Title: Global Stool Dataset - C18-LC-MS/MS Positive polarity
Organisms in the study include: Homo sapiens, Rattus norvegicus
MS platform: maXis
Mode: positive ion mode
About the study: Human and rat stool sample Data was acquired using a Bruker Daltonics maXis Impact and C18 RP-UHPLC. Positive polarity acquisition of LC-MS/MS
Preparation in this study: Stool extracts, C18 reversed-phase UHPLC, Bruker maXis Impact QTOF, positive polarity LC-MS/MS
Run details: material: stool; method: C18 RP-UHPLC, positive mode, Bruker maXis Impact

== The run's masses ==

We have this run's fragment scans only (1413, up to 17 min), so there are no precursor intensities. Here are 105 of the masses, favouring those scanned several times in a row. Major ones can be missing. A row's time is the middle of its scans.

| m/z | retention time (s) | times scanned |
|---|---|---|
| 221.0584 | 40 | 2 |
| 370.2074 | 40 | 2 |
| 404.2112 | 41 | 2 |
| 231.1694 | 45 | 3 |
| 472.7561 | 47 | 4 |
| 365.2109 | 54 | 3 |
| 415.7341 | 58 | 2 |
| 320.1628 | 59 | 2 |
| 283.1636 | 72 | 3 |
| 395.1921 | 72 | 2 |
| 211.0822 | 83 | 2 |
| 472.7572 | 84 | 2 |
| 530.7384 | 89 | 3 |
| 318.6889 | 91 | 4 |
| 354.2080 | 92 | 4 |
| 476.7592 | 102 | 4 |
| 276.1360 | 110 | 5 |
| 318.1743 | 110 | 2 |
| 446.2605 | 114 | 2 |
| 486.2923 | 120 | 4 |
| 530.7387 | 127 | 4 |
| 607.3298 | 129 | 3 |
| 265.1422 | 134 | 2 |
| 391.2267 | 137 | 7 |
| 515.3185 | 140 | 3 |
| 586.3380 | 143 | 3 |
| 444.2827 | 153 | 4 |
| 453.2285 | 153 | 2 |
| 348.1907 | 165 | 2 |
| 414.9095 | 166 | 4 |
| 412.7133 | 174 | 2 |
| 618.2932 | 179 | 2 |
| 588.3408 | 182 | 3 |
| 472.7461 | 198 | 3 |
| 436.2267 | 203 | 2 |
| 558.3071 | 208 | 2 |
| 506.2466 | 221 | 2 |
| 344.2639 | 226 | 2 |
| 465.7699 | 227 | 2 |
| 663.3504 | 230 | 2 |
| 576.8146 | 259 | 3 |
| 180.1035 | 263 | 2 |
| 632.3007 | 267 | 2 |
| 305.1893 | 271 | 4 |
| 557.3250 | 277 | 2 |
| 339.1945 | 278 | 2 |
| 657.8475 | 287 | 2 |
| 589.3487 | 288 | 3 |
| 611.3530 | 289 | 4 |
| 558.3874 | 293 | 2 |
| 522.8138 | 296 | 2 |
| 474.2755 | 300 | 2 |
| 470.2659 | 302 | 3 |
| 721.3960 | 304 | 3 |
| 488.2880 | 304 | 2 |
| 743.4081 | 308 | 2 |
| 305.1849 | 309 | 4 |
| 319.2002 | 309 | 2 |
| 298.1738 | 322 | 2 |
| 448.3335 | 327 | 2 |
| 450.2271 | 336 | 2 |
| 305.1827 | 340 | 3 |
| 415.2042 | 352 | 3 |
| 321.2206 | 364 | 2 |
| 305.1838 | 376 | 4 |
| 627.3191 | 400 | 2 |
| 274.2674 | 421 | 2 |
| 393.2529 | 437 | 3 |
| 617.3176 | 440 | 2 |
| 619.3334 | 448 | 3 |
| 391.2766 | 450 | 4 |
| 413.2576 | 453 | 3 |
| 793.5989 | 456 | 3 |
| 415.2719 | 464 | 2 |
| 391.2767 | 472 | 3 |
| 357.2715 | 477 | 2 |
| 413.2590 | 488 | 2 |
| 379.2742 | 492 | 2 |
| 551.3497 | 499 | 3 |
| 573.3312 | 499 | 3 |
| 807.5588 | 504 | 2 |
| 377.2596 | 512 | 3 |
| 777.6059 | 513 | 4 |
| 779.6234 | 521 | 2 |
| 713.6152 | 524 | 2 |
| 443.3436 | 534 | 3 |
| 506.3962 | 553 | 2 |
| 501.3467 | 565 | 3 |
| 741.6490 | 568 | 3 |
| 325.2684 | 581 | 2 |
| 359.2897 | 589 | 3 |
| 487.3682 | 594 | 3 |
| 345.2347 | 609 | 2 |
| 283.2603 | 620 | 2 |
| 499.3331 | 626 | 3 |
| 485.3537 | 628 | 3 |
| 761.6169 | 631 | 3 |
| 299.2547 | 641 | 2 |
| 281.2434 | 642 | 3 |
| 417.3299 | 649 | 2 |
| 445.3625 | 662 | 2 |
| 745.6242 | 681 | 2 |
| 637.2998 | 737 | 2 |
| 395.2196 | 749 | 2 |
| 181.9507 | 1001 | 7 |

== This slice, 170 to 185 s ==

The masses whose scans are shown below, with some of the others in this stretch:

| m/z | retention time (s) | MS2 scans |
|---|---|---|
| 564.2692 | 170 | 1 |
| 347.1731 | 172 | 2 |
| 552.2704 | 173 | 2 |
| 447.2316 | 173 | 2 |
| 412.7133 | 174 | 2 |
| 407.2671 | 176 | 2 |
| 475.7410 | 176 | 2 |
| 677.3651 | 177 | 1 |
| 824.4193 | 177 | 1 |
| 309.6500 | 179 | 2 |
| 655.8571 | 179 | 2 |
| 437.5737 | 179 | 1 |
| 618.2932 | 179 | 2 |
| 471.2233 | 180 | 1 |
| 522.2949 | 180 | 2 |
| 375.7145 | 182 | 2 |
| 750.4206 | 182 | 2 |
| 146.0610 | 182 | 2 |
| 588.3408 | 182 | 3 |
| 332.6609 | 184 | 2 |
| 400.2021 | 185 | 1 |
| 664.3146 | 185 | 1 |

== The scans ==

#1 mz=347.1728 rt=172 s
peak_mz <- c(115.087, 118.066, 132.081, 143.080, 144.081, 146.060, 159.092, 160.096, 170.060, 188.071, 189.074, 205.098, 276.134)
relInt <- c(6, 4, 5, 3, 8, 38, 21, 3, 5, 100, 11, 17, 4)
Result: Likely CC(N)C(=O)NC(C)C(=O)NC(Cc1c[nH]c2ccccc12)C(=O)O or a close isomer (C17H22N4O4, [M+H]+). Confidence 0.74.
Peak assignments:
- m/z 276.134 C14H18N3O3+ (C3H5NO lost)
- m/z 205.098 C11H13N2O2+
- m/z 188.071 C11H10NO2+
- m/z 170.060 C11H8NO+
- m/z 159.092 C10H11N2+
- m/z 146.060 C9H8NO+
- m/z 144.081 C10H10N+
- m/z 132.081 C9H10N+
- m/z 115.087 C5H11N2O+

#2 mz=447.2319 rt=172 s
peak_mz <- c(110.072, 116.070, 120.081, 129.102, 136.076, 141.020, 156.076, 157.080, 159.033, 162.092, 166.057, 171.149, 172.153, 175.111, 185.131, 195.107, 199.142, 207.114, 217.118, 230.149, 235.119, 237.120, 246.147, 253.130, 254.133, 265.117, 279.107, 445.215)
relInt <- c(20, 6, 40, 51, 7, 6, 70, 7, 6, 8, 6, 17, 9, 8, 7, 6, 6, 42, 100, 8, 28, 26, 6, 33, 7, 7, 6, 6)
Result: Low-mass fragments fit 136.076 C8H10NO+, 120.081 C8H10N+, 116.070 C5H10NO2+. Commonly read as 120.081 (phenylalanine immonium), though other structures fit. No confident formula. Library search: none.

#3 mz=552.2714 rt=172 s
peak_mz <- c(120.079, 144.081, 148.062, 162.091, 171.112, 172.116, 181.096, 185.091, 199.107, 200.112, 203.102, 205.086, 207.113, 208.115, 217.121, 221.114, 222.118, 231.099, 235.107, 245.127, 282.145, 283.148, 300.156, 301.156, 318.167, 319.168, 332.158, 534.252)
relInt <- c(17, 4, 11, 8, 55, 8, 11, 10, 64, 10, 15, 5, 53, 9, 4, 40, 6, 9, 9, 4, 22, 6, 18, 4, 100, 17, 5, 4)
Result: Likely formula C25H37N5O9 ([M+H]+, ion C25H38N5O9+). Confidence 0.96. Class: Polypeptides.
Possible structures for C25H37N5O9 [M+H]+ (probability):
- 13% CC(O)C(NC(=O)C(NC(=O)C1CCCN1C(=O)C(Cc1ccccc1)NC(=O)C(N)CO)C(C)O)C(=O)O (in silico)
- 3% CC(N)C(=O)NC(Cc1ccc(O)cc1)C(=O)N1CCCC1C(=O)NC(C(=O)NC(C(=O)O)C(C)O)C(C)O (in silico)
- 84% none of these
Peak assignments:
- m/z 534.252 C25H36N5O8+ (H2O lost)
- m/z 300.156 C13H22N3O5+
- m/z 282.145 C13H20N3O4+
- m/z 245.127 C14H17N2O2+
- m/z 235.107 C12H15N2O3+
- m/z 221.114 C8H17N2O5+
- m/z 207.113 C11H15N2O2+
- m/z 205.086 C12H13O3+
- m/z 203.102 C8H15N2O4+
- m/z 199.107 C9H15N2O3+
- m/z 185.091 C8H13N2O3+
- m/z 181.096 C9H13N2O2+
- m/z 171.112 C8H15N2O2+
- m/z 162.091 C10H12NO+
- m/z 148.062 C6H6N5+
- m/z 120.079 C8H10N+

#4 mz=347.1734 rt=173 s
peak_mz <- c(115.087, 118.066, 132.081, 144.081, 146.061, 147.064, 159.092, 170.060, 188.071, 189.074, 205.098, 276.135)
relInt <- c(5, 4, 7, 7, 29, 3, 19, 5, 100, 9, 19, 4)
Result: Likely CC(N)C(=O)NC(C)C(=O)NC(Cc1c[nH]c2ccccc12)C(=O)O or a close isomer (C17H22N4O4, [M+H]+). Confidence 0.74.
Peak assignments:
- m/z 205.098 C11H13N2O2+
- m/z 188.071 C11H10NO2+
- m/z 170.060 C11H8NO+
- m/z 159.092 C10H11N2+
- m/z 146.061 C9H8NO+
- m/z 144.081 C10H10N+
- m/z 132.081 C9H10N+
- m/z 115.087 C5H11N2O+

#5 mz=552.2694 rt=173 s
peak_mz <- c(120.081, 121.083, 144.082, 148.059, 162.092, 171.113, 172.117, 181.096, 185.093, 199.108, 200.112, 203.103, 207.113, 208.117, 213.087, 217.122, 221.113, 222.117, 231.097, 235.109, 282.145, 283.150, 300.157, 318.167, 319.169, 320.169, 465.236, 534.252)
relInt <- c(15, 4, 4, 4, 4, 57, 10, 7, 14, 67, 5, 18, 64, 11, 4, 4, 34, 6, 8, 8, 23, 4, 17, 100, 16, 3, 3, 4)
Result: Likely formula C25H37N5O9 ([M+H]+, ion C25H38N5O9+). Confidence 0.92. Class: Polypeptides.
Possible structures for C25H37N5O9 [M+H]+ (probability):
- 19% CC(O)C(NC(=O)C(NC(=O)C1CCCN1C(=O)C(Cc1ccccc1)NC(=O)C(N)CO)C(C)O)C(=O)O (in silico)
- 81% none of these
Peak assignments:
- m/z 300.157 C18H22NO3+
- m/z 282.145 C13H20N3O4+
- m/z 235.109 C12H15N2O3+
- m/z 231.097 C9H15N2O5+
- m/z 221.113 C8H17N2O5+
- m/z 213.087 C9H13N2O4+
- m/z 207.113 C11H15N2O2+
- m/z 203.103 C8H15N2O4+
- m/z 199.108 C9H15N2O3+
- m/z 185.093 C8H13N2O3+
- m/z 181.096 C9H13N2O2+
- m/z 171.113 C8H15N2O2+
- m/z 162.092 C10H12NO+
- m/z 120.081 C8H10N+

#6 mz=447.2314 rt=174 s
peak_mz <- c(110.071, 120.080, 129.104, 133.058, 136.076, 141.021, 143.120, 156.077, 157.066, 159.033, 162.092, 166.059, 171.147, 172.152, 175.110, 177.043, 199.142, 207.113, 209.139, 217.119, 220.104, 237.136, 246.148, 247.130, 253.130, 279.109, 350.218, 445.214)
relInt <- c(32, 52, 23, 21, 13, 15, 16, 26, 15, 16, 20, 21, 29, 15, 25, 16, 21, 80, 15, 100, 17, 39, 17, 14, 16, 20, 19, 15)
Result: Low-mass fragments fit 136.076 C8H10NO+, 120.080 C8H10N+. Commonly read as 120.080 (phenylalanine immonium), though other structures fit. No confident formula. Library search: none.

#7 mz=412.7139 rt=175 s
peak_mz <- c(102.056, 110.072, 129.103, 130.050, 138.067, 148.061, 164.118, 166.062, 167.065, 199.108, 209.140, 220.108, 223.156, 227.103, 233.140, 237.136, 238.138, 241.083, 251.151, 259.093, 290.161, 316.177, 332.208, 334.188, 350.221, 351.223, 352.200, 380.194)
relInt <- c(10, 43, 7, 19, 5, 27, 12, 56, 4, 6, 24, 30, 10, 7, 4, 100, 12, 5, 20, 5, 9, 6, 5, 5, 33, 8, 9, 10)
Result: Low-mass fragments fit 129.103 C6H13N2O+, 102.056 C4H8NO2+. No confident formula. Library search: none.

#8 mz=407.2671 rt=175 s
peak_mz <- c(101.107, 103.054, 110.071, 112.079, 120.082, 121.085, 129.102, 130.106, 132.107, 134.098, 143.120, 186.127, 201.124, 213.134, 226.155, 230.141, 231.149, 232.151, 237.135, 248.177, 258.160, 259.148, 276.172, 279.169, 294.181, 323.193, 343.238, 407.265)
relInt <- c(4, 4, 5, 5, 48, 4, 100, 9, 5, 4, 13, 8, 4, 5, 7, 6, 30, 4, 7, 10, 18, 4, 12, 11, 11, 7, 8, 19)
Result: Tentatively Lys-Phe-Leu, CC(C)CC(NC(=O)C(Cc1ccccc1)NC(=O)C(N)CCCCN)C(=O)O or a related isomer (C21H34N4O4, [M+H]+). Confidence 0.52. Class: Polypeptides.
Possible structures for C21H34N4O4 [M+H]+ (probability):
- 21% Lys-Phe-Leu, CC(C)CC(NC(=O)C(Cc1ccccc1)NC(=O)C(N)CCCCN)C(=O)O
- 8% Lys-Phe-Ile, CCC(C)C(NC(=O)C(Cc1ccccc1)NC(=O)C(N)CCCCN)C(=O)O
- 71% none of these
Peak assignments:
- m/z 407.265 precursor
- m/z 323.193 C17H27N2O4+ (C4H8N2 lost)
- m/z 294.181 C15H24N3O3+
- m/z 279.169 C15H23N2O3+
- m/z 258.160 C15H20N3O+
- m/z 237.135 C11H17N4O2+
- m/z 231.149 C14H19N2O+
- m/z 226.155 C11H20N3O2+
- m/z 213.134 C9H17N4O2+
- m/z 201.124 C9H17N2O3+
- m/z 186.127 C13H16N+
- m/z 129.102 C6H13N2O+
- m/z 110.071 C5H8N3+
- m/z 103.054 C8H7+
- m/z 101.107 C5H13N2+

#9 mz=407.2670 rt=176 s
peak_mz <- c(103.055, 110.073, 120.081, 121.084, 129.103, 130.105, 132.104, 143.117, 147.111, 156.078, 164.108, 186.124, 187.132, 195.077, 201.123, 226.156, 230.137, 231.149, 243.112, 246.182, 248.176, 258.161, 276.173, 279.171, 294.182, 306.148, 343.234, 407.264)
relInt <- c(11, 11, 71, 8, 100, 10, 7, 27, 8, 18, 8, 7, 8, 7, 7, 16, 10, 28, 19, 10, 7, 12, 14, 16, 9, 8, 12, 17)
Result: Tentatively Lys-Phe-Leu, CC(C)CC(NC(=O)C(Cc1ccccc1)NC(=O)C(N)CCCCN)C(=O)O or a related isomer (C21H34N4O4, [M+H]+). Confidence 0.52. Class: Polypeptides.
Possible structures for C21H34N4O4 [M+H]+ (probability):
- 20% Lys-Phe-Leu, CC(C)CC(NC(=O)C(Cc1ccccc1)NC(=O)C(N)CCCCN)C(=O)O
- 8% Lys-Phe-Ile, CCC(C)C(NC(=O)C(Cc1ccccc1)NC(=O)C(N)CCCCN)C(=O)O
- 72% none of these
Peak assignments:
- m/z 407.264 precursor
- m/z 343.234 C16H31N4O4+ (C5H4 lost)
- m/z 279.171 C15H23N2O3+
- m/z 276.173 C20H22N+
- m/z 258.161 C15H20N3O+
- m/z 248.176 C14H22N3O+
- m/z 231.149 C14H19N2O+
- m/z 230.137 C11H20NO4+
- m/z 201.123 C9H17N2O3+
- m/z 195.077 C9H11N2O3+
- m/z 187.132 C10H19O3+
- m/z 164.108 C10H14NO+
- m/z 147.111 C6H15N2O2+
- m/z 143.117 C7H15N2O+
- m/z 129.103 C6H13N2O+
- m/z 120.081 C8H10N+
- m/z 103.055 C8H7+

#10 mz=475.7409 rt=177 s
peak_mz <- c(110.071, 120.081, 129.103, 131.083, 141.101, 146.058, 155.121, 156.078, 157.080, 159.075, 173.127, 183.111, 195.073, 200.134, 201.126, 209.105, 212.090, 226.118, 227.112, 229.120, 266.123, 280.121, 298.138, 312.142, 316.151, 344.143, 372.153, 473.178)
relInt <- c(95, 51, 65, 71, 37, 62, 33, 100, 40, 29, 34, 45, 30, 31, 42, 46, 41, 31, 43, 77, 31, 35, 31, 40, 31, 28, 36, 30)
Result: Low-mass fragments fit 129.103 C6H13N2O+, 120.081 C8H10N+. Commonly read as 120.081 (phenylalanine immonium), though other structures fit. No confident formula. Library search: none.

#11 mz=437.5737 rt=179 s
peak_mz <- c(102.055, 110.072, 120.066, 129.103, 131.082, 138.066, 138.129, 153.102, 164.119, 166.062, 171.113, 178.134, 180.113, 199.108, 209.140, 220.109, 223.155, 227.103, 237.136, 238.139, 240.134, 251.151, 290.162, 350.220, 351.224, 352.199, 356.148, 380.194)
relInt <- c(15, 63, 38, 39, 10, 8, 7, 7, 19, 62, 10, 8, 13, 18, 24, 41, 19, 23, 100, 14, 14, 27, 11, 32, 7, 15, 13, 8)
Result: Low-mass fragments fit 138.129 C9H16N+, 102.055 C4H8NO2+. No confident formula. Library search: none.

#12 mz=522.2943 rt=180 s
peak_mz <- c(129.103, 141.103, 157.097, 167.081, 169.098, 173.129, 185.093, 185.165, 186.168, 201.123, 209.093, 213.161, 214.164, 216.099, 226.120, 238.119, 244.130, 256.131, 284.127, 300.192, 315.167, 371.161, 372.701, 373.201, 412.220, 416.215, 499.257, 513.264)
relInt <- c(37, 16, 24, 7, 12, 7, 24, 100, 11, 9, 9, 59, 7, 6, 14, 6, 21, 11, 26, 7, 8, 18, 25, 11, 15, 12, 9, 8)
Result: Low-mass fragments fit 141.103 C7H13N2O+, 129.103 C6H13N2O+. No confident formula. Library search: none.

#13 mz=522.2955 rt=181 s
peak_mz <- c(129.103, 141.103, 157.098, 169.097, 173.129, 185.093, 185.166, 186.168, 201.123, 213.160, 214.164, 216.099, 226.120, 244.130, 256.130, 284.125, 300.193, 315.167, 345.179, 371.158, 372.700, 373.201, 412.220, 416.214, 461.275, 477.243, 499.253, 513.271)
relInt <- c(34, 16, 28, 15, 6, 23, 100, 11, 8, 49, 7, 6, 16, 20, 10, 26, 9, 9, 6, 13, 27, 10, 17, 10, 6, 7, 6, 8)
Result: Low-mass fragments fit 141.103 C7H13N2O+, 129.103 C6H13N2O+. No confident formula. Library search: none.

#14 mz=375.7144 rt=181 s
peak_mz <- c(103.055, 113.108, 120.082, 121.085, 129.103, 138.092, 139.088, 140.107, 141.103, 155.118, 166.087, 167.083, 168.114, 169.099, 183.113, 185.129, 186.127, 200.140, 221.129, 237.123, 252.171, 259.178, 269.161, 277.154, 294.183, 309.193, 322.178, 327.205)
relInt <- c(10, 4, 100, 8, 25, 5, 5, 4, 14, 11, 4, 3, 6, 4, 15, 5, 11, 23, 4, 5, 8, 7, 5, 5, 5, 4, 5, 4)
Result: Low-mass fragments fit 155.118 C8H15N2O+, 129.103 C6H13N2O+, 103.055 C8H7+. No confident formula. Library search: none.

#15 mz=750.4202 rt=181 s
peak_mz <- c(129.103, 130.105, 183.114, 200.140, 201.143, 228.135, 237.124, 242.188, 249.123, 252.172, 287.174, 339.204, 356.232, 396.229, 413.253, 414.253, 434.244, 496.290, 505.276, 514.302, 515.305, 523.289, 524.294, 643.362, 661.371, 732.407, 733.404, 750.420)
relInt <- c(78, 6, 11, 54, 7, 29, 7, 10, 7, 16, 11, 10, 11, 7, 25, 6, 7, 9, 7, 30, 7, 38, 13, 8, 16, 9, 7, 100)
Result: Losses from the precursor: H2O to 732.407. Low-mass fragments fit 129.103 C6H13N2O+. No confident formula. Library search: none.

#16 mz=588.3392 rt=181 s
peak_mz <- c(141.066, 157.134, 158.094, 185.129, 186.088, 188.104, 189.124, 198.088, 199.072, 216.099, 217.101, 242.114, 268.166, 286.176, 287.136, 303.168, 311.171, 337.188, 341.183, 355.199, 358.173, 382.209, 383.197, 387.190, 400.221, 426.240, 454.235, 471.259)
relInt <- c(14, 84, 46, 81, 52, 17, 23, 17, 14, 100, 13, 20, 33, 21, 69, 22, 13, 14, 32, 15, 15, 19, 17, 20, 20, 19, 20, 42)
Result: Likely formula C25H45N7O9 ([M+H]+, ion C25H46N7O9+). Confidence 0.99.
Peak assignments:
- m/z 387.190 C16H27N4O7+
- m/z 383.197 C22H27N2O4+
- m/z 358.173 C14H24N5O6+
- m/z 355.199 C16H27N4O5+
- m/z 341.183 C15H25N4O5+
- m/z 337.188 C16H25N4O4+
- m/z 198.088 C8H12N3O3+
- m/z 189.124 C8H17N2O3+
- m/z 185.129 C9H17N2O2+
- m/z 157.134 C8H17N2O+
- m/z 141.066 C6H9N2O2+

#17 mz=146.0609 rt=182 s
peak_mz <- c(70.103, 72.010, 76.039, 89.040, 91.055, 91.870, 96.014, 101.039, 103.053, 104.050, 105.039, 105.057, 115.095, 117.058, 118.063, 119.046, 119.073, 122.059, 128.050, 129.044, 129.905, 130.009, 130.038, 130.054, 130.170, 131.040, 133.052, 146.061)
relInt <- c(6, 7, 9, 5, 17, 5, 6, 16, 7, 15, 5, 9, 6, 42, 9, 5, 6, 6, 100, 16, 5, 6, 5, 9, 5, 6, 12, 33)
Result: The ion is C9H8NO+. Confidence 0.97.
Peak assignments:
- m/z 146.061 precursor
- m/z 128.050 C9H6N+ (H2O lost)
- m/z 104.050 C7H6N+ (C2H2O lost)
- m/z 103.053 C8H7+ (HNCO lost)
- m/z 101.039 C8H5+ (CH3NO lost)

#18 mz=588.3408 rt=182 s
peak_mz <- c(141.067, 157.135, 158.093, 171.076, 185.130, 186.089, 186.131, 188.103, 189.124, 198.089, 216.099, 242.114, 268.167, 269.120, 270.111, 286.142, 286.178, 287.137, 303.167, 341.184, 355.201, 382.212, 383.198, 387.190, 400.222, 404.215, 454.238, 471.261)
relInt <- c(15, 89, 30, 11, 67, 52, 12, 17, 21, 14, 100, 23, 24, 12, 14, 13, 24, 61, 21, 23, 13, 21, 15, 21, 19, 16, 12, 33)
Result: Likely formula C25H45N7O9 ([M+H]+, ion C25H46N7O9+). Confidence 0.99.
Peak assignments:
- m/z 454.238 C19H32N7O6+
- m/z 404.215 C16H30N5O7+
- m/z 400.222 C22H30N3O4+
- m/z 382.212 C22H28N3O3+
- m/z 341.184 C15H25N4O5+
- m/z 287.137 C16H19N2O3+
- m/z 216.099 C9H10N7+
- m/z 189.124 C8H17N2O3+
- m/z 188.103 C7H14N3O3+
- m/z 171.076 C7H11N2O3+
- m/z 158.093 C6H12N3O2+
- m/z 141.067 C6H9N2O2+

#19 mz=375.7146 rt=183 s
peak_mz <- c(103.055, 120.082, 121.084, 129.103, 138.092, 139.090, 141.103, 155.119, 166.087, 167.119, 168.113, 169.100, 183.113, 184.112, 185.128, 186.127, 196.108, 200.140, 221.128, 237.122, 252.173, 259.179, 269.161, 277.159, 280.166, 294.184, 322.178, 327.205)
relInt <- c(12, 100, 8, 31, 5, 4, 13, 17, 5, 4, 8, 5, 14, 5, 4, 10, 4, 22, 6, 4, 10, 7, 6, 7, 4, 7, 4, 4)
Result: Low-mass fragments fit 141.103 C7H13N2O+, 103.055 C8H7+. No confident formula. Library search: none.

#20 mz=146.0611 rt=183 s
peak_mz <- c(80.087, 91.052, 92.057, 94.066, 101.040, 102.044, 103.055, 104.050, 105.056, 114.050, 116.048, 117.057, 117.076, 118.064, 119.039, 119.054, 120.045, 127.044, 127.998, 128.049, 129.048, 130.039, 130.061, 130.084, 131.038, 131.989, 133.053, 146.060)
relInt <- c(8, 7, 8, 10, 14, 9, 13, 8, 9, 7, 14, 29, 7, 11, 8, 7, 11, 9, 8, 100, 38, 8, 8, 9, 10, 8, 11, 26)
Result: Ion formula probably C9H8NO+. Confidence 0.88.
Peak assignments:
- m/z 146.060 precursor
- m/z 128.049 C9H6N+ (H2O lost)
- m/z 120.045 C7H6NO+ (C2H2 lost)
- m/z 118.064 C8H8N+ (CO lost)
- m/z 104.050 C7H6N+ (C2H2O lost)
- m/z 103.055 C8H7+ (HNCO lost)

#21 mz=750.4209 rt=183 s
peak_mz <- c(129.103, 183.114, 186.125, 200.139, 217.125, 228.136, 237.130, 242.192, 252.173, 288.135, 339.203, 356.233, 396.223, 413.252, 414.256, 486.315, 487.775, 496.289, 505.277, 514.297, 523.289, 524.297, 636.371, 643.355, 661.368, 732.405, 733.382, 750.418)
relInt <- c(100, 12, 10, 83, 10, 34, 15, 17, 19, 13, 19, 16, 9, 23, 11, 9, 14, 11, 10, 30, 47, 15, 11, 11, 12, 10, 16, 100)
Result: Losses from the precursor: H2O to 732.405. Low-mass fragments fit 129.103 C6H13N2O+. No confident formula. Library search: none.

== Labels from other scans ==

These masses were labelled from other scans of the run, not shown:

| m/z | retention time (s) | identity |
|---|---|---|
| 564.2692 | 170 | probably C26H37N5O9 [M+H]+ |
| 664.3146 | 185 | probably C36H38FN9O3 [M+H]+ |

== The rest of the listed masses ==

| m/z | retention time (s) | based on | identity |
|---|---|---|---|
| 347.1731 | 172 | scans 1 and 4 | likely CC(N)C(=O)NC(C)C(=O)NC(Cc1c[nH]c2ccccc12)C(=O)O or an isomer, C17H22N4O4 [M+H]+ |
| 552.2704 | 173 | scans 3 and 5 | probably C25H37N5O9 [M+H]+ |
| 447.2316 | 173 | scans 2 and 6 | unknown |
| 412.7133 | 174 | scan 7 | unknown |
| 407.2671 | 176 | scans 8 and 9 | tentatively Lys-Phe-Leu or an isomer, C21H34N4O4 [M+H]+ |
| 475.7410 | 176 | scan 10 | unknown |
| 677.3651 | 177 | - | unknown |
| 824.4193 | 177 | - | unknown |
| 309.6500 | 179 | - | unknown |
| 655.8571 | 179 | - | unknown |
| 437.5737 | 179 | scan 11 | unknown |
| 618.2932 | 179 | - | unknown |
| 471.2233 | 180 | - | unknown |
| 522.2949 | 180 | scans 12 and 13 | unknown |
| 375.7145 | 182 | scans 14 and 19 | unknown |
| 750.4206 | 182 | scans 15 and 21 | unknown |
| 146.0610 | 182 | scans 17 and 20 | C9H8NO+ |
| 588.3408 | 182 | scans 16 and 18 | probably C25H45N7O9 [M+H]+ |
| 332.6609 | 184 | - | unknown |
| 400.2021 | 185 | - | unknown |